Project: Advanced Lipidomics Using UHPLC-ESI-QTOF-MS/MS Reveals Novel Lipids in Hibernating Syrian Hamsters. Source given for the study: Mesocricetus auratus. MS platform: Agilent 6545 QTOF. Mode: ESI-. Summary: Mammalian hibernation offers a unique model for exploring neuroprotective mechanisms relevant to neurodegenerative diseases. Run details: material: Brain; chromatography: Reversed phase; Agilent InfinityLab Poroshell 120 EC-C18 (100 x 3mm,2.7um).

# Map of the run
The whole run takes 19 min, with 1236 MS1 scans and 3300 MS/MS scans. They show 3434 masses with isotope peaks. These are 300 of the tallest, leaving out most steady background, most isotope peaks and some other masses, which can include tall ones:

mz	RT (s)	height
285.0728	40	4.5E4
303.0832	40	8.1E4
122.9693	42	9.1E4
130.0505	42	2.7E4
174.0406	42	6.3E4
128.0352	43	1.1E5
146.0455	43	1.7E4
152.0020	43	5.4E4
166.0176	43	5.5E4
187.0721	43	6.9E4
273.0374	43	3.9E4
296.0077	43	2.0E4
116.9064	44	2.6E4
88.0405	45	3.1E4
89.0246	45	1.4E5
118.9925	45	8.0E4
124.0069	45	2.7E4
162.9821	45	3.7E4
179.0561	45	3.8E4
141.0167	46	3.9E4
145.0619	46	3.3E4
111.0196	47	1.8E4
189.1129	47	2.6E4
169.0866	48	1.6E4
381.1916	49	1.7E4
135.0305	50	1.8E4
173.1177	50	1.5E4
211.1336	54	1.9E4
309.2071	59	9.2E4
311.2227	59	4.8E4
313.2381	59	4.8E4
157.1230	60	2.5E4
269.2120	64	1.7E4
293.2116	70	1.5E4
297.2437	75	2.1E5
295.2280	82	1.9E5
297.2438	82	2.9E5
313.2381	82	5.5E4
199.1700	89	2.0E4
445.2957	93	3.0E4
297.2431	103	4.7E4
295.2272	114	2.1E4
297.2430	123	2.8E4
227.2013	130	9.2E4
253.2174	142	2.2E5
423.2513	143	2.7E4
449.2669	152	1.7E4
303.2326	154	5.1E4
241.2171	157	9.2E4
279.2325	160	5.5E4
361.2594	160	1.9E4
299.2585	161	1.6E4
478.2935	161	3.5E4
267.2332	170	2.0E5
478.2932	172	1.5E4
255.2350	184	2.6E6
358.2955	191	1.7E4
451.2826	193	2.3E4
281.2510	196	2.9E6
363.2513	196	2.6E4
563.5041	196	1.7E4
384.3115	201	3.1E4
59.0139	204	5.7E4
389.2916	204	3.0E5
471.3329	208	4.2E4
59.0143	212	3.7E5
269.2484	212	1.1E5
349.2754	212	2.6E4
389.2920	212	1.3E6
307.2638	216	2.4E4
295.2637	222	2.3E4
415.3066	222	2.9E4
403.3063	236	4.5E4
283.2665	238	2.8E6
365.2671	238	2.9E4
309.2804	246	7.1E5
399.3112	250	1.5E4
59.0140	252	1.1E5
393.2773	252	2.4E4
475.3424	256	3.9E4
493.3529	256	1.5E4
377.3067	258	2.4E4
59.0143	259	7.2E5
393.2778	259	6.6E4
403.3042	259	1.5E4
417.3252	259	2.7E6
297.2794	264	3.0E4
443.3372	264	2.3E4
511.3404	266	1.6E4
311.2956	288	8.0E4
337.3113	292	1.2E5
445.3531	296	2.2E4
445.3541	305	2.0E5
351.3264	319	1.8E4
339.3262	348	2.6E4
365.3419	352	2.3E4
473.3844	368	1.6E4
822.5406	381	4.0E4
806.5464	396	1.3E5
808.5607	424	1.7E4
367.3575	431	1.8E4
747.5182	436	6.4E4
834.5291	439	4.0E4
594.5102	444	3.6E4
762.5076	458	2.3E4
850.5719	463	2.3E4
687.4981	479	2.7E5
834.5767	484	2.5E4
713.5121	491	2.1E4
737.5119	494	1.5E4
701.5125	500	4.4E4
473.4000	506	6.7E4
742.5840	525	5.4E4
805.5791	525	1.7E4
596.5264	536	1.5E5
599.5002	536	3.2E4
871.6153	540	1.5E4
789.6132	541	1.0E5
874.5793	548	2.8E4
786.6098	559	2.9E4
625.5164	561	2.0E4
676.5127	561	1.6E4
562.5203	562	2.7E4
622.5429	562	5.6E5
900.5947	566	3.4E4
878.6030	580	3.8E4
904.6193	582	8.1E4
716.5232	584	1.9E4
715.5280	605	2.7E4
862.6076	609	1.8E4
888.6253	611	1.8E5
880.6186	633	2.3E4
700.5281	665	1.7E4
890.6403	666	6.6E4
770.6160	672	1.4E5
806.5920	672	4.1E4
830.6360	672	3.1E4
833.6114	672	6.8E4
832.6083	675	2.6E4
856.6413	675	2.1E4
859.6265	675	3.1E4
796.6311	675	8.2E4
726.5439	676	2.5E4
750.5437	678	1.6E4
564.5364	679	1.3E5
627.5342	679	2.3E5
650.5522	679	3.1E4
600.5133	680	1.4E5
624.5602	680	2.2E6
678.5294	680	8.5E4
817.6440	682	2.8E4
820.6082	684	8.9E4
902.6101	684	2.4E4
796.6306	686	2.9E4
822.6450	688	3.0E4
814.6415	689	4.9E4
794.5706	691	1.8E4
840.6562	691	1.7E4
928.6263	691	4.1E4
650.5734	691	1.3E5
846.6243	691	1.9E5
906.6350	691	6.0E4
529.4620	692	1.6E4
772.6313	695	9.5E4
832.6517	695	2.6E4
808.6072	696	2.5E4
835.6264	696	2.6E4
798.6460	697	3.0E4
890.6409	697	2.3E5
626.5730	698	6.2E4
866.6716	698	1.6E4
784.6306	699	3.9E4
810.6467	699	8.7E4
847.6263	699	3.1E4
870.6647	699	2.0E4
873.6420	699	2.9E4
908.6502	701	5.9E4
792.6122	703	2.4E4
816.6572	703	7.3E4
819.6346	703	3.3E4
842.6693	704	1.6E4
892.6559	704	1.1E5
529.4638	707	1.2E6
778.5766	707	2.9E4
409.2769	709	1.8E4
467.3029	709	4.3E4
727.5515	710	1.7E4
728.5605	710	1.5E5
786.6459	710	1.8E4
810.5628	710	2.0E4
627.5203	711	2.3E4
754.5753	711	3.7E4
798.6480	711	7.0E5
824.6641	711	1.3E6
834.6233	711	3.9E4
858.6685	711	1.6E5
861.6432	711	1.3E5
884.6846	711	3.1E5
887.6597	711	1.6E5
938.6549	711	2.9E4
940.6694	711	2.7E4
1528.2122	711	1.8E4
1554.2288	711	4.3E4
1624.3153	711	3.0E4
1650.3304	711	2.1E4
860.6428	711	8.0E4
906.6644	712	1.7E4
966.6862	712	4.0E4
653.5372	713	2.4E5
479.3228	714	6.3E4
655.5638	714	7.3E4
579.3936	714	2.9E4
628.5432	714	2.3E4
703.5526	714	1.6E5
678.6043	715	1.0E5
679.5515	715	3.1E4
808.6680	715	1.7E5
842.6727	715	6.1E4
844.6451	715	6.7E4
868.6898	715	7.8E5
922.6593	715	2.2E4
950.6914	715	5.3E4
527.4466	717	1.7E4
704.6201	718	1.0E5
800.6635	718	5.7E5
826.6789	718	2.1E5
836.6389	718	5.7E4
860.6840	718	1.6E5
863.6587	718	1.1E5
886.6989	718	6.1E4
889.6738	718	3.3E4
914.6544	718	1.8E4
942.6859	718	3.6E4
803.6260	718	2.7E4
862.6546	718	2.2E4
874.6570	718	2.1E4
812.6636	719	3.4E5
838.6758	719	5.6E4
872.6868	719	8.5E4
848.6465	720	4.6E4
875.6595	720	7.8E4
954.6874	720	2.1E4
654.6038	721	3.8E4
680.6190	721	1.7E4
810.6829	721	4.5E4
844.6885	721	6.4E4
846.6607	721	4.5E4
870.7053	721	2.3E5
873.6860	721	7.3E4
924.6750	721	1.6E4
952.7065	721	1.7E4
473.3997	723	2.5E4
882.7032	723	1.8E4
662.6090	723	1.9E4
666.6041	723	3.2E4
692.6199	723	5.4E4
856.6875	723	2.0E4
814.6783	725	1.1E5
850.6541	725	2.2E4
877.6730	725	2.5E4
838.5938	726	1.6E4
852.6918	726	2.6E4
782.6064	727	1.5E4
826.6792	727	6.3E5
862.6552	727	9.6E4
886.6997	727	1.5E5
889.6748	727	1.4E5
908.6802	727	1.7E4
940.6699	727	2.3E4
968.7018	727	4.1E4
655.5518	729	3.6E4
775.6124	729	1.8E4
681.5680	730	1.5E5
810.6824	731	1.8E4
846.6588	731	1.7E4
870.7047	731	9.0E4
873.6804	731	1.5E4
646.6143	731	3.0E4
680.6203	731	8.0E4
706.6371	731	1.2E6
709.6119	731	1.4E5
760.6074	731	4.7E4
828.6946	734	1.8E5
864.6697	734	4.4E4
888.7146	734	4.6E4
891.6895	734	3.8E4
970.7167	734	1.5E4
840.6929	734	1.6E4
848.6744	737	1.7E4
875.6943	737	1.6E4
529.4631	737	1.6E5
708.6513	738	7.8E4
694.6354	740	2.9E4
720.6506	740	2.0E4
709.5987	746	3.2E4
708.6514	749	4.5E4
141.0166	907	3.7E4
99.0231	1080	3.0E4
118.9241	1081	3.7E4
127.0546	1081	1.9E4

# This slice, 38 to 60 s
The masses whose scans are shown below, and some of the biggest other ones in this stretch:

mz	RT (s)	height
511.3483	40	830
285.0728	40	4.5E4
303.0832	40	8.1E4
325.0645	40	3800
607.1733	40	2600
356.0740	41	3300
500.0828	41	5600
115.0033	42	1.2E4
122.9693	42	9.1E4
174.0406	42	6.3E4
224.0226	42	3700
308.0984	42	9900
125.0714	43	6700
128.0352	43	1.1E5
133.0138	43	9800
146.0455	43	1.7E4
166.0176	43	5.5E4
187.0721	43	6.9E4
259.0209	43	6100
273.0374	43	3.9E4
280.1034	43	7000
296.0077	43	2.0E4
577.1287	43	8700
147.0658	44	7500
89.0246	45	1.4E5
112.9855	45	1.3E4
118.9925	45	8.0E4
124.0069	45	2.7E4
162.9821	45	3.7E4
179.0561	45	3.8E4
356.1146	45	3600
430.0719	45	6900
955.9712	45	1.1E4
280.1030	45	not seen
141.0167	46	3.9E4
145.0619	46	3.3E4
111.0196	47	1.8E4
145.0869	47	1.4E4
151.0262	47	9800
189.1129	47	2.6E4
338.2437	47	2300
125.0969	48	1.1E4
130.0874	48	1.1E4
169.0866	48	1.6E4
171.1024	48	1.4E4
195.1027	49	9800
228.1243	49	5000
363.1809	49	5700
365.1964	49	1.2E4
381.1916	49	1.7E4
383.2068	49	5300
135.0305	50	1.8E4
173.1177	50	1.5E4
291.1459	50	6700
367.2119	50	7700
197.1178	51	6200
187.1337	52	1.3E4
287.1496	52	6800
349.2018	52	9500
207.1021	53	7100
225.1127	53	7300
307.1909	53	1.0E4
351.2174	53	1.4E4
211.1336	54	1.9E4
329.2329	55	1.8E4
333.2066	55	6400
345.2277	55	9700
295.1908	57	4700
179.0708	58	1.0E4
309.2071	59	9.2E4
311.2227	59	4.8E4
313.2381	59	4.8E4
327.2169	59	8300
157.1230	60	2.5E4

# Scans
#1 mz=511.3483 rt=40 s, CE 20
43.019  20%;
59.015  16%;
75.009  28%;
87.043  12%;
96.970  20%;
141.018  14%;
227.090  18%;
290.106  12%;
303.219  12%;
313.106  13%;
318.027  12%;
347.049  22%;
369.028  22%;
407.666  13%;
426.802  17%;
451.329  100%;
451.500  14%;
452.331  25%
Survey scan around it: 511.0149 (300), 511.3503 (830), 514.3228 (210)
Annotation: Fragments with one fitting formula: 75.009 C2H3O3-, 43.019 C2H3O-.

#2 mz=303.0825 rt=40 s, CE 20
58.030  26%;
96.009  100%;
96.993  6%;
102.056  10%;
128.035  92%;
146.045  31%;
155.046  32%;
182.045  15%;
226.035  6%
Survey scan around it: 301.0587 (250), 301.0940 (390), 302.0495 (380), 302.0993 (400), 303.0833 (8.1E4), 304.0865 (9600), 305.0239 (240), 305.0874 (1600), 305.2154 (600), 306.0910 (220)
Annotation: Level 2: spaglumic acid | C11H16N2O8 | [M-H]- | CC(=O)NC(CC(=O)O)C(=O)NC(CCC(=O)O)C(=O)O. Class: Organic acids and derivatives > Carboxylic acids and derivatives.
Assigned peaks:
m/z 58.030 C2H4NO-
m/z 96.009 C4H2NO2-
m/z 96.993 C4HO3-
m/z 102.056 C4H8NO2-
m/z 128.035 C5H6NO3- (*C(CC(=O)O)NC(C)=O)
m/z 146.045 C5H8NO4- (*NC(CCC(=O)O)C(=O)O)
m/z 155.046 C6H7N2O3-
m/z 182.045 C8H8NO4-
m/z 226.035 C9H8NO6- (loss of C2H7NO2)

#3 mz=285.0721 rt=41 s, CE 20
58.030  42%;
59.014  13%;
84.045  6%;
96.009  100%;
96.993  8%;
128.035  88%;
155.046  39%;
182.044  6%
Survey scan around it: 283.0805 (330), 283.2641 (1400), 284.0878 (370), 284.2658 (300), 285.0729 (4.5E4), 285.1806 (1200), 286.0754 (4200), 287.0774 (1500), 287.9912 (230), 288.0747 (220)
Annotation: Elutes with scan 2, and together they fit one molecule, C11H16N2O8, as [M-H]- there and [M-H-H2O]- here. The ion is then C11H13N2O7-.
Assigned peaks:
m/z 58.030 C2H4NO-
m/z 59.014 C2H3O2-
m/z 84.045 C4H6NO-
m/z 96.009 C4H2NO2-
m/z 96.993 C4HO3-
m/z 128.035 C5H6NO3-
m/z 155.046 C6H7N2O3-

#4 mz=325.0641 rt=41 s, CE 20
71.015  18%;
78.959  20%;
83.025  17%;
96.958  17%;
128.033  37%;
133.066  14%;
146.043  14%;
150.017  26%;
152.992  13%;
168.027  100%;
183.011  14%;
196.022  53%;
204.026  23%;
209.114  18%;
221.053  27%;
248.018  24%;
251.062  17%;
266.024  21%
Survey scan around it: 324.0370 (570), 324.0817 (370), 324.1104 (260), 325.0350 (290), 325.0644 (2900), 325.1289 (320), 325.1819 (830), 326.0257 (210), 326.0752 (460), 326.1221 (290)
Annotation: Appears at about the same time as scan 2, and the two masses fit one molecule, C11H16N2O8, as [M-H]- there and [M+Na-2H]- here. [M+Na-2H]- of C11H16N2O8; probably spaglumic acid, CC(=O)NC(CC(=O)O)C(=O)NC(CCC(=O)O)C(=O)O or a near isomer. (p = 0.83). Likely class: Carboxylic acids and derivatives. This ion alone may not settle the call.
Assigned peaks:
m/z 83.025 C3H3N2O-
m/z 128.033 C3H7NNaO3-
m/z 133.066 C9H9O-
m/z 146.043 C3H9NNaO4-
m/z 150.017 C5H5NNaO3-
m/z 152.992 C3H2N2NaO4-
m/z 168.027 C5H7NNaO4-
m/z 196.022 C6H7NNaO5-
m/z 204.026 C8H7NNaO4-
m/z 221.053 C8H10N2NaO4-
m/z 248.018 C9H7NNaO6- (loss of C2H7NO2)

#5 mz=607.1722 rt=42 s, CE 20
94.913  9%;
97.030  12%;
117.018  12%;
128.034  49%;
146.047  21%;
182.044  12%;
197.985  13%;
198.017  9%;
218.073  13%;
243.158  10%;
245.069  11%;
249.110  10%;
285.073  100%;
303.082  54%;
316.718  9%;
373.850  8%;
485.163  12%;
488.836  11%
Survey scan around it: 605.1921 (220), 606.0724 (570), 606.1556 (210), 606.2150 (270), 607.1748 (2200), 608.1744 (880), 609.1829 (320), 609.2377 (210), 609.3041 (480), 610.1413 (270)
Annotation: Comes out with scan 2, and together they fit one molecule, C11H16N2O8, as [M-H]- there and [2M-H]- here. So this ion is probably C22H31N4O16-.
Assigned peaks:
m/z 128.034 C5H6NO3-
m/z 182.044 C6H6N4O3-•
m/z 218.073 C16H10O-•
m/z 285.073 C11H13N2O7-
m/z 303.082 C11H15N2O8-

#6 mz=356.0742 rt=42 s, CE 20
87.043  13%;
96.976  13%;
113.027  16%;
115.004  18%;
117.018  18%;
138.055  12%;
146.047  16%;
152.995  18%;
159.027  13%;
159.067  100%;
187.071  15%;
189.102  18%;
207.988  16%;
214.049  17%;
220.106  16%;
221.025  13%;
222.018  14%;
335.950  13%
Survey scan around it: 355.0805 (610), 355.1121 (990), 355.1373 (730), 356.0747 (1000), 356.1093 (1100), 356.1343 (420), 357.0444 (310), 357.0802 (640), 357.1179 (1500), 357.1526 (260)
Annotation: Fragments with one fitting formula: 146.047 C6H4N5-, 115.004 C4H3O4-. The spectrum may be mixed.

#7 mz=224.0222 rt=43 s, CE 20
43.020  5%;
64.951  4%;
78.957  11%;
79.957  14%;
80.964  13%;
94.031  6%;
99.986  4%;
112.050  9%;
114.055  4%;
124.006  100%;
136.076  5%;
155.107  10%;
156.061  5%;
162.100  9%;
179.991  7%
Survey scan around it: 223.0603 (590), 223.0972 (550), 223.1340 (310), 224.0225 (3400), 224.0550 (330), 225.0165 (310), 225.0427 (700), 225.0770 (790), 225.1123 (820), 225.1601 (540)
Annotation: Candidate ion formulas, none certain: C6H10NO6S- 0.30. Fragments with one fitting formula: 43.020 C2H3O-.

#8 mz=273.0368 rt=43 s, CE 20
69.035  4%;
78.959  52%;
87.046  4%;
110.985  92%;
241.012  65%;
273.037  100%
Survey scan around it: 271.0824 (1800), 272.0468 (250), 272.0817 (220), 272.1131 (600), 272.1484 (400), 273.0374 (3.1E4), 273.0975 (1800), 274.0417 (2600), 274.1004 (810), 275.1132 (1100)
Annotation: Likely formula C7H15O9P ([M-H]-, ion C7H14O9P-). (p = 0.98).
Assigned peaks:
m/z 69.035 C4H5O-
m/z 78.959 O3P-
m/z 87.046 C4H7O2-
m/z 110.985 CH4O4P-
m/z 241.012 C6H10O8P- (loss of CH4O)
m/z 273.037 precursor
Possible structures for C7H15O9P [M-H]- (probability):
COP(=O)(O)OC1C(O)C(O)C(O)C(O)C1O 0.47
COP(=O)(O)OC1OC(CO)C(O)C(O)C1O 0.13
COP(=O)(O)OCC1OC(O)C(O)C(O)C1O 0.04
none of these 0.36

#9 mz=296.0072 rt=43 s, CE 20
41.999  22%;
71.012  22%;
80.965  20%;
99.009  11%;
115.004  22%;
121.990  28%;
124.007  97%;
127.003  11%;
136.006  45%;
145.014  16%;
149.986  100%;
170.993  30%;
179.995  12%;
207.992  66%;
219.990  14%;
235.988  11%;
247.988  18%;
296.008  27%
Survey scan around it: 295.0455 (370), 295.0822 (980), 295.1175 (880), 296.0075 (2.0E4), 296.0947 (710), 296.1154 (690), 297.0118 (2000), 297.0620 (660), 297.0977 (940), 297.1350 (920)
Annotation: Ion formula C8H10NO9S-; adduct and structure open. (p = 0.91).
Assigned peaks:
m/z 41.999 CNO-
m/z 80.965 HO3S-
m/z 99.009 C4H3O3-
m/z 115.004 C4H3O4-
m/z 124.007 C2H6NO3S-
m/z 127.003 C5H3O4-
m/z 136.006 C3H6NO3S-
m/z 145.014 C5H5O5-
m/z 149.986 C3H4NO4S-
m/z 207.992 C5H6NO6S- (loss of C3H4O3)
m/z 247.988 C7H6NO7S- (loss of CH4O2)
m/z 296.008 precursor

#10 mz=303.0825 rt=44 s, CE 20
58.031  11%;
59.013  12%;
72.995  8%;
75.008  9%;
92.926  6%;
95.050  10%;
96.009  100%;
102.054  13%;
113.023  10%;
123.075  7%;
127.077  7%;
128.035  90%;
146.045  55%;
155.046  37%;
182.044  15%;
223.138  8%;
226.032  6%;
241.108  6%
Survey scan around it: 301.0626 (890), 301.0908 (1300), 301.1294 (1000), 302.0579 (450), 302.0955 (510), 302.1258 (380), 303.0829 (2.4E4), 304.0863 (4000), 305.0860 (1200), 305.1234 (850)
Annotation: [M-H]- of C11H16N2O8; probably spaglumic acid, CC(=O)NC(CC(=O)O)C(=O)NC(CCC(=O)O)C(=O)O or a near isomer. (p = 0.85). Likely class: Carboxylic acids and derivatives.
Assigned peaks:
m/z 59.013 C2H3O2-
m/z 75.008 C2H3O3-
m/z 95.050 C6H7O-
m/z 96.009 C4H2NO2-
m/z 127.077 C7H11O2-
m/z 128.035 C5H6NO3-
m/z 146.045 C5H8NO4-
m/z 155.046 C6H7N2O3-

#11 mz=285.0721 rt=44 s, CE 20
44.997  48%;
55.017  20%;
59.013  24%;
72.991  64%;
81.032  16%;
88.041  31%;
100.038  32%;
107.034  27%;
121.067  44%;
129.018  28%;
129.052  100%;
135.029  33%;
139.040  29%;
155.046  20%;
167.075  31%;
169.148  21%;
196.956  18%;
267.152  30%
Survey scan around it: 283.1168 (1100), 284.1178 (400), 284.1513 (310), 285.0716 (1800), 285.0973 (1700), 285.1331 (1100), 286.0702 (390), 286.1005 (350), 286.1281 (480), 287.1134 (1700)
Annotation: Comes out with scan 2, and together they fit one molecule, C11H16N2O8, as [M-H]- there and [M-H-H2O]- here. That would make the ion C11H13N2O7-.

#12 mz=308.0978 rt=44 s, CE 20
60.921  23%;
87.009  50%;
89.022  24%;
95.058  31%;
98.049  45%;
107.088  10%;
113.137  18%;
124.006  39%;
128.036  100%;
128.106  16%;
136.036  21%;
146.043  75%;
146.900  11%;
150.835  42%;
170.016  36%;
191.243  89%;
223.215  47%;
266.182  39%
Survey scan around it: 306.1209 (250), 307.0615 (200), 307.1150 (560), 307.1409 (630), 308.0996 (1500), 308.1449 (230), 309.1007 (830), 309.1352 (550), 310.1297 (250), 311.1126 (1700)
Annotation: Precursor loses C6H12O6 to 128.036. Fragments with one fitting formula: 128.036 C5H6NO3-.

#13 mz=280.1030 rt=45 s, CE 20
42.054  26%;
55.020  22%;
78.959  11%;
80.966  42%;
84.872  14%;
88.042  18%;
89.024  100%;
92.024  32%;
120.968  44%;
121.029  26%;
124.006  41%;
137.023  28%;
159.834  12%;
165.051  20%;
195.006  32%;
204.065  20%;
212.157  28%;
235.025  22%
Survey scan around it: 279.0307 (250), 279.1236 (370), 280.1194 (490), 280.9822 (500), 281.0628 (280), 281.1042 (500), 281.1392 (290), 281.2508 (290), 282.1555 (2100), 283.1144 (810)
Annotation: Fragments with one fitting formula: 89.024 C3H5O3-. Possible markers: 89.024 (lactate).

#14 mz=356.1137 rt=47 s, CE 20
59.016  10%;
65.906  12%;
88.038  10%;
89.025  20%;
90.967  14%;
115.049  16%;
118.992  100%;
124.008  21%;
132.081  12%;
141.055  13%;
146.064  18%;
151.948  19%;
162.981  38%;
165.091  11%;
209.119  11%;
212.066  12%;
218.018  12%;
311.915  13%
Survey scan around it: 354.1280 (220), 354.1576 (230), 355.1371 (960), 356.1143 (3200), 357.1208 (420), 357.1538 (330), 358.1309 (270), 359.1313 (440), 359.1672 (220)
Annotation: Fragments with one fitting formula: 132.081 C9H10N-, 89.025 C3H5O3-. Possible markers: 89.025 (lactate).

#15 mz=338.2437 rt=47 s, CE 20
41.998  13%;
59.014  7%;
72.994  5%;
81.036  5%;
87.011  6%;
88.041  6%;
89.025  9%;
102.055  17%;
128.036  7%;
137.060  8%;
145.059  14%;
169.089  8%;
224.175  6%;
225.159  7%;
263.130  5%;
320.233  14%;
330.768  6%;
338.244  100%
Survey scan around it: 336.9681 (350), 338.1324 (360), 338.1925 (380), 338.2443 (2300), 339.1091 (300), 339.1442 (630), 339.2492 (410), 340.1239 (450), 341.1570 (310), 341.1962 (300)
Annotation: Precursor loses H2O to 320.233. Fragments with one fitting formula: 128.036 C5H6NO3-, 72.994 C2HO3-, 59.014 C2H3O2-.

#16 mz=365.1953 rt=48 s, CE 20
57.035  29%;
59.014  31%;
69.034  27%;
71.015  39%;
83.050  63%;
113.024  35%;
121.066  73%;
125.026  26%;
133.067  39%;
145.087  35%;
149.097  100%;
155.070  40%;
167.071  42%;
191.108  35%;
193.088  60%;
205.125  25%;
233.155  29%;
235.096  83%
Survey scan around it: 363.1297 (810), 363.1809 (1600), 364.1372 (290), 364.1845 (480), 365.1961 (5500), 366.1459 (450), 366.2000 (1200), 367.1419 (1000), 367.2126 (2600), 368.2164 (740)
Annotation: Best ion formula, uncertain: C20H29O6-. (p = 0.82).
Assigned peaks:
m/z 57.035 C3H5O-
m/z 59.014 C2H3O2-
m/z 69.034 C4H5O-
m/z 83.050 C5H7O-
m/z 113.024 C5H5O3-
m/z 121.066 C8H9O-
m/z 145.087 C7H13O3-
m/z 149.097 C10H13O-
m/z 155.070 C8H11O3-
m/z 167.071 C9H11O3-
m/z 191.108 C12H15O2-
m/z 233.155 C15H21O2-

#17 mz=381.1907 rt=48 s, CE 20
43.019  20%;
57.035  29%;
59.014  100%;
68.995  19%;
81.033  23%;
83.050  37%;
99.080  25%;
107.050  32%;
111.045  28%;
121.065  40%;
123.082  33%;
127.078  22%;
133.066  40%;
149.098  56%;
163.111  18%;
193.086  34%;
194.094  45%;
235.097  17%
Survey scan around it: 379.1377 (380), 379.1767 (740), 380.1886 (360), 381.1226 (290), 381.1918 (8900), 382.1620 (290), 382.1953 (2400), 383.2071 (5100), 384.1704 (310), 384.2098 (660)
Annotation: Best ion formula, uncertain: C20H29O7-.

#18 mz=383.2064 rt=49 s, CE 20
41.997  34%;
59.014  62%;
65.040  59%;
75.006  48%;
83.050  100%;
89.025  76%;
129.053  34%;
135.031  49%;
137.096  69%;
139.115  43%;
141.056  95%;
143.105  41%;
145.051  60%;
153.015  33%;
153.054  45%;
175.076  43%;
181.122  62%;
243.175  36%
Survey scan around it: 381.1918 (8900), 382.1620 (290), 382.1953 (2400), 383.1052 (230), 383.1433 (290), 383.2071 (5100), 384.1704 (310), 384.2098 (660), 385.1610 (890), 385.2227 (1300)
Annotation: Best ion formula, uncertain: C20H31O7-.

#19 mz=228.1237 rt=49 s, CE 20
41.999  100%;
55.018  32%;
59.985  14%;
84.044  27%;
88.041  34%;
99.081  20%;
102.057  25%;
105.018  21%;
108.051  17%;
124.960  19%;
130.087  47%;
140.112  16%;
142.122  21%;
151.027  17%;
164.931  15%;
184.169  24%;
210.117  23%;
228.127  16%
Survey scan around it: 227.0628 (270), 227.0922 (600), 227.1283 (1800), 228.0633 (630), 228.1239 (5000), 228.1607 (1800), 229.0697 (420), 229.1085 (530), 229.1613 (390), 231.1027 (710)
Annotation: Best ion formula, uncertain: C11H18NO4-.

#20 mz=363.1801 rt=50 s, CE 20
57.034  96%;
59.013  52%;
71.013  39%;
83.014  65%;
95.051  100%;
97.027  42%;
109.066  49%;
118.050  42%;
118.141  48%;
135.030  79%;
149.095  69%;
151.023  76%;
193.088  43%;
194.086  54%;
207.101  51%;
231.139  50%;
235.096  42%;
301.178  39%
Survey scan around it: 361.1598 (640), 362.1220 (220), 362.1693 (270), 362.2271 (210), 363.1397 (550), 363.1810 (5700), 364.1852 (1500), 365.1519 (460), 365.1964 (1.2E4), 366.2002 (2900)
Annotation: Ion formula C20H27O6-; adduct and structure open.

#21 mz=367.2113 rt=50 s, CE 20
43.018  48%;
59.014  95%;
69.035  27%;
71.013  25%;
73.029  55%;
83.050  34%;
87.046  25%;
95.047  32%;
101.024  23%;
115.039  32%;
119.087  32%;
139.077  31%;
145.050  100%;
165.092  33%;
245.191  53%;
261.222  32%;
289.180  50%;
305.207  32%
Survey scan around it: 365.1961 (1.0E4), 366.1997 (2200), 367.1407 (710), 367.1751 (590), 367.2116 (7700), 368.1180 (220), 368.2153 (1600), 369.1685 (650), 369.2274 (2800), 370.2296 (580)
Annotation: Best ion formula, uncertain: C20H31O6-. (p = 0.84).
Assigned peaks:
m/z 43.018 C2H3O-
m/z 59.014 C2H3O2-
m/z 69.035 C4H5O-
m/z 71.013 C3H3O2-
m/z 73.029 C3H5O2-
m/z 83.050 C5H7O-
m/z 101.024 C4H5O3-
m/z 119.087 C9H11-
m/z 139.077 C8H11O2-
m/z 145.050 C6H9O4-
m/z 165.092 C10H13O2-
m/z 245.191 C17H25O-
m/z 261.222 C18H29O-
m/z 289.180 C18H25O3- (loss of C2H6O3)
Possible structures for C20H32O6 [M-H]- (probability):
C=C1CCC2OC2(C)CCC2CC(OC(=O)C2C)C(C)(O)CCC1OO 0.14
laevigatol D, CC1=CC2(O)OCC3(C)OC23CCC(C)(O)C=CCC(C)(O)C(O)CC1 0.03
none of these 0.83

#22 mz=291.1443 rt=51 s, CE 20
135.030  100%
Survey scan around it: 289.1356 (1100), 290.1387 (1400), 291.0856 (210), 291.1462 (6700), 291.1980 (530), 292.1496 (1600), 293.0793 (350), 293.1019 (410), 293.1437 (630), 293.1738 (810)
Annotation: Candidate ion formulas, none certain: C14H19N4O3- 0.29.

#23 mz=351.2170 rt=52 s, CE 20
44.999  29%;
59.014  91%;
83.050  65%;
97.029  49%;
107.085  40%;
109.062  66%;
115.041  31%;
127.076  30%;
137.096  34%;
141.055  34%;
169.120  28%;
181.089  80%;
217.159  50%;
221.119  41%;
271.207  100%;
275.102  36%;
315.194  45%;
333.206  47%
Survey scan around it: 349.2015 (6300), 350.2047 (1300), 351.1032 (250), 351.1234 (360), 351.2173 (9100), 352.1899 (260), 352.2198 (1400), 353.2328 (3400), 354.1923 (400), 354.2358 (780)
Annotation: Ion formula C20H31O5-; adduct and structure open.

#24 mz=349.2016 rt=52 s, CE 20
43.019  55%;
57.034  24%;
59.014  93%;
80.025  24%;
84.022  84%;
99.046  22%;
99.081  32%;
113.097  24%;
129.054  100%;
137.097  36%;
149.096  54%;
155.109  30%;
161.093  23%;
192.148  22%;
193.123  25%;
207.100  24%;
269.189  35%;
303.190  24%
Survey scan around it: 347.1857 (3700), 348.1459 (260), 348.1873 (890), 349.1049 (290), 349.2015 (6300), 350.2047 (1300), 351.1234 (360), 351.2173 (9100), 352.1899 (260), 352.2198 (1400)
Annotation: Ion formula C20H29O5-; adduct and structure open.

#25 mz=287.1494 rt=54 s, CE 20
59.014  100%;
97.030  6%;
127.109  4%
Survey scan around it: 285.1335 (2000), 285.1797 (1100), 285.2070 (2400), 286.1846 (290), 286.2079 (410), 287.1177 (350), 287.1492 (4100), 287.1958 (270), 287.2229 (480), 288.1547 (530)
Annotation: Best ion formula, uncertain: C14H23O6-. (p = 0.88).
Assigned peaks:
m/z 59.014 C2H3O2-
m/z 97.030 C5H5O2-

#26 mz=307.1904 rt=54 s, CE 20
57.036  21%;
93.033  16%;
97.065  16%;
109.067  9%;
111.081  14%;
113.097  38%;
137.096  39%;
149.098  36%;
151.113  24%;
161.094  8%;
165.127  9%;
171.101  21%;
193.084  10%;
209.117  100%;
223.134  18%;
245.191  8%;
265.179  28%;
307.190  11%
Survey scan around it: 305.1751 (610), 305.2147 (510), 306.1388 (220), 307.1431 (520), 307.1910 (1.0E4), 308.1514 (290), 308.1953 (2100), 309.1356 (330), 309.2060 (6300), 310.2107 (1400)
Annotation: Likely formula C18H28O4 ([M-H]-, ion C18H27O4-). (p = 0.96).
Assigned peaks:
m/z 97.065 C6H9O-
m/z 111.081 C7H11O-
m/z 113.097 C7H13O-
m/z 137.096 C9H13O-
m/z 151.113 C10H15O-
m/z 165.127 C11H17O-
m/z 209.117 C12H17O3- (loss of C6H10O)
m/z 223.134 C13H19O3- (loss of C5H8O)
m/z 245.191 C17H25O- (loss of CH2O3)
m/z 307.190 precursor

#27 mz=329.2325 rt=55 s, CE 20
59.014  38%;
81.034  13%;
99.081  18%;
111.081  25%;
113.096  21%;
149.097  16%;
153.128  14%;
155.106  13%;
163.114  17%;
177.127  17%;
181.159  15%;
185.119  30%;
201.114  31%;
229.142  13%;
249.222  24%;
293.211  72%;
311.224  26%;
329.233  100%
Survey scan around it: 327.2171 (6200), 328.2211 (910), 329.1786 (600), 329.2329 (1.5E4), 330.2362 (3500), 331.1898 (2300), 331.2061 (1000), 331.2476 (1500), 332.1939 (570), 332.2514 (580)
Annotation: Ion formula C18H33O5-; adduct and structure open. (p = 0.99).
Assigned peaks:
m/z 59.014 C2H3O2-
m/z 81.034 C5H5O-
m/z 99.081 C6H11O-
m/z 111.081 C7H11O-
m/z 149.097 C10H13O-
m/z 153.128 C10H17O-
m/z 181.159 C12H21O-
m/z 185.119 C10H17O3-
m/z 201.114 C10H17O4-
m/z 249.222 C17H29O- (loss of CH4O4)
m/z 293.211 C18H29O3- (loss of 2 H2O)
m/z 329.233 precursor

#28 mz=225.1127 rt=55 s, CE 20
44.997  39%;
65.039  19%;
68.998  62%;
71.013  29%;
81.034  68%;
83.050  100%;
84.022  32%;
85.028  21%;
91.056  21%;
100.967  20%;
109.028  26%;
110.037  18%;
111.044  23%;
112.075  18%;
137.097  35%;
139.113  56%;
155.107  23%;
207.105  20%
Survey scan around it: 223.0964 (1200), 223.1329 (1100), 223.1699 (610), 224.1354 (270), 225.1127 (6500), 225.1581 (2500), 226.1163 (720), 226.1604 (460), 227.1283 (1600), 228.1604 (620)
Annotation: Ion formula C12H17O4-; adduct and structure open. (p = 0.98).
Assigned peaks:
m/z 44.997 CHO2-
m/z 65.039 C5H5-
m/z 68.998 C3HO2-
m/z 71.013 C3H3O2-
m/z 81.034 C5H5O-
m/z 83.050 C5H7O-
m/z 110.037 C6H6O2-•
m/z 111.044 C6H7O2-
m/z 137.097 C9H13O- (loss of C3H4O3)
m/z 139.113 C9H15O- (loss of C3H2O3)
m/z 155.107 C9H15O2- (loss of C3H2O2)

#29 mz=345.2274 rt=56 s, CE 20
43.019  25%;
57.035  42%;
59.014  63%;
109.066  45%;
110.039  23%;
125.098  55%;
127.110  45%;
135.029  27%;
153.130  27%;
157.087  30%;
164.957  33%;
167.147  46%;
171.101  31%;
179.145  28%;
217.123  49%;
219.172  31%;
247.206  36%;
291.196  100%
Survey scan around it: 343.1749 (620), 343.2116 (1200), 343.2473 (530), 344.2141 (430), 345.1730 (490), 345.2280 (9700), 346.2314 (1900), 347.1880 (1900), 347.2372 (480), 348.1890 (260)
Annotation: Best ion formula, uncertain: C18H33O6-. (p = 0.84).
Assigned peaks:
m/z 43.019 C2H3O-
m/z 57.035 C3H5O-
m/z 59.014 C2H3O2-
m/z 109.066 C7H9O-
m/z 135.029 C4H7O5-
m/z 157.087 C8H13O3-
m/z 171.101 C9H15O3-
m/z 247.206 C17H27O-
m/z 291.196 C18H27O3- (loss of 3 H2O)

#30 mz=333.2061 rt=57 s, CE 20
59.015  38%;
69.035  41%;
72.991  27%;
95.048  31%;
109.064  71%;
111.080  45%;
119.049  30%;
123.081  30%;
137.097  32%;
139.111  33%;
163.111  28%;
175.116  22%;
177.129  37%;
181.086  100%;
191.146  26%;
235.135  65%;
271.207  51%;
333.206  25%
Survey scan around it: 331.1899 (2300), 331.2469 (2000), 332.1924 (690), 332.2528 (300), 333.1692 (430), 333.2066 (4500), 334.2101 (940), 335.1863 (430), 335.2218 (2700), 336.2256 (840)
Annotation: Ion formula C20H29O4-; adduct and structure open.

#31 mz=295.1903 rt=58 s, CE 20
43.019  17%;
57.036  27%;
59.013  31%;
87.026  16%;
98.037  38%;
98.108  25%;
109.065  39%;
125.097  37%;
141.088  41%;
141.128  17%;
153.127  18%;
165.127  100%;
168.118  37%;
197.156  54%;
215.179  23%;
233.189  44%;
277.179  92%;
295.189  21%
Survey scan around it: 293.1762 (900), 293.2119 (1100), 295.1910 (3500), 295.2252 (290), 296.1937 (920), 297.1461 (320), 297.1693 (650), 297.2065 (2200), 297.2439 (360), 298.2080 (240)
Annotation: Best ion formula, uncertain: C17H27O4-.

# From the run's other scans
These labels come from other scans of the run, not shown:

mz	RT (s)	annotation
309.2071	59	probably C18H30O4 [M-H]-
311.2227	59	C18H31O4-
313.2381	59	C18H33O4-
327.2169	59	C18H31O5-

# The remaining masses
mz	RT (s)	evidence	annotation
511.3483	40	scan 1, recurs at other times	unknown (perhaps background, or a peak's tail)
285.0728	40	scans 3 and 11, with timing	probably [M-H-H2O]- of the molecule that gives 303.0832 (putatively spaglumic acid)
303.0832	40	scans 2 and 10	putatively spaglumic acid, C11H16N2O8 [M-H]-
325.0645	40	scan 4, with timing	probably [M+Na-2H]- of the molecule that gives 303.0832 (putatively spaglumic acid)
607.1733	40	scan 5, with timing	probably [2M-H]- of the molecule that gives 303.0832 (putatively spaglumic acid)
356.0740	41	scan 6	unknown
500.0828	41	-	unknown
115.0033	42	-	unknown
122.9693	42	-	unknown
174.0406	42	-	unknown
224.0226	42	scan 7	unknown
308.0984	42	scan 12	unknown
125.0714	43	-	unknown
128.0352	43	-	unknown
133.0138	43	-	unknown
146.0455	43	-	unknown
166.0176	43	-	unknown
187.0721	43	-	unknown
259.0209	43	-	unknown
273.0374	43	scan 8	probably C7H15O9P [M-H]-
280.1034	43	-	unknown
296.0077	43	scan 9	C8H10NO9S-
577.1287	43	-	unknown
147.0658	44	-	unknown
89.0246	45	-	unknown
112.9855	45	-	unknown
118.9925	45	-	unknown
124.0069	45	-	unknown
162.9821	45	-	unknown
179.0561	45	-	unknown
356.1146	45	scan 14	unknown
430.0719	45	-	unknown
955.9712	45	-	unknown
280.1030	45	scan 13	unknown
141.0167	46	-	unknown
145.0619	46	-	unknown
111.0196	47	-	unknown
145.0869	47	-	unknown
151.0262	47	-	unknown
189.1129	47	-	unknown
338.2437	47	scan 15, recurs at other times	unknown (perhaps background, or a peak's tail)
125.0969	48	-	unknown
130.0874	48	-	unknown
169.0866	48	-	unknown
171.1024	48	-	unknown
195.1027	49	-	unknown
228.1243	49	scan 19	tentatively C11H18NO4-
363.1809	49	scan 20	probably C20H27O6-
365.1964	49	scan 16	tentatively C20H29O6-
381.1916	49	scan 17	tentatively C20H29O7-
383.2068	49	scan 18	tentatively C20H31O7-
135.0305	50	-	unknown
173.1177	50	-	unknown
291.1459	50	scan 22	unknown
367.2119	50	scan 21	tentatively C20H31O6-
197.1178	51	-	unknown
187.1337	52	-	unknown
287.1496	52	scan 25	tentatively C14H23O6-
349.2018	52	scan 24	probably C20H29O5-
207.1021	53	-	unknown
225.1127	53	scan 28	C12H17O4-
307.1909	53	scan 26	probably C18H28O4 [M-H]-
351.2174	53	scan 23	probably C20H31O5-
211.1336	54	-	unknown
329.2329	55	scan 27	C18H33O5-
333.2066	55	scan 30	probably C20H29O4-
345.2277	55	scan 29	tentatively C18H33O6-
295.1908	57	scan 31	tentatively C17H27O4-
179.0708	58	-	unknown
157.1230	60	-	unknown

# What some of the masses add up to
- At 40 s, 4 masses probably come from one molecule, putatively spaglumic acid (C11H16N2O8): 303.0832 [M-H]-, 325.0645 [M+Na-2H]-, 285.0728 [M-H-H2O]- and 607.1733 [2M-H]-.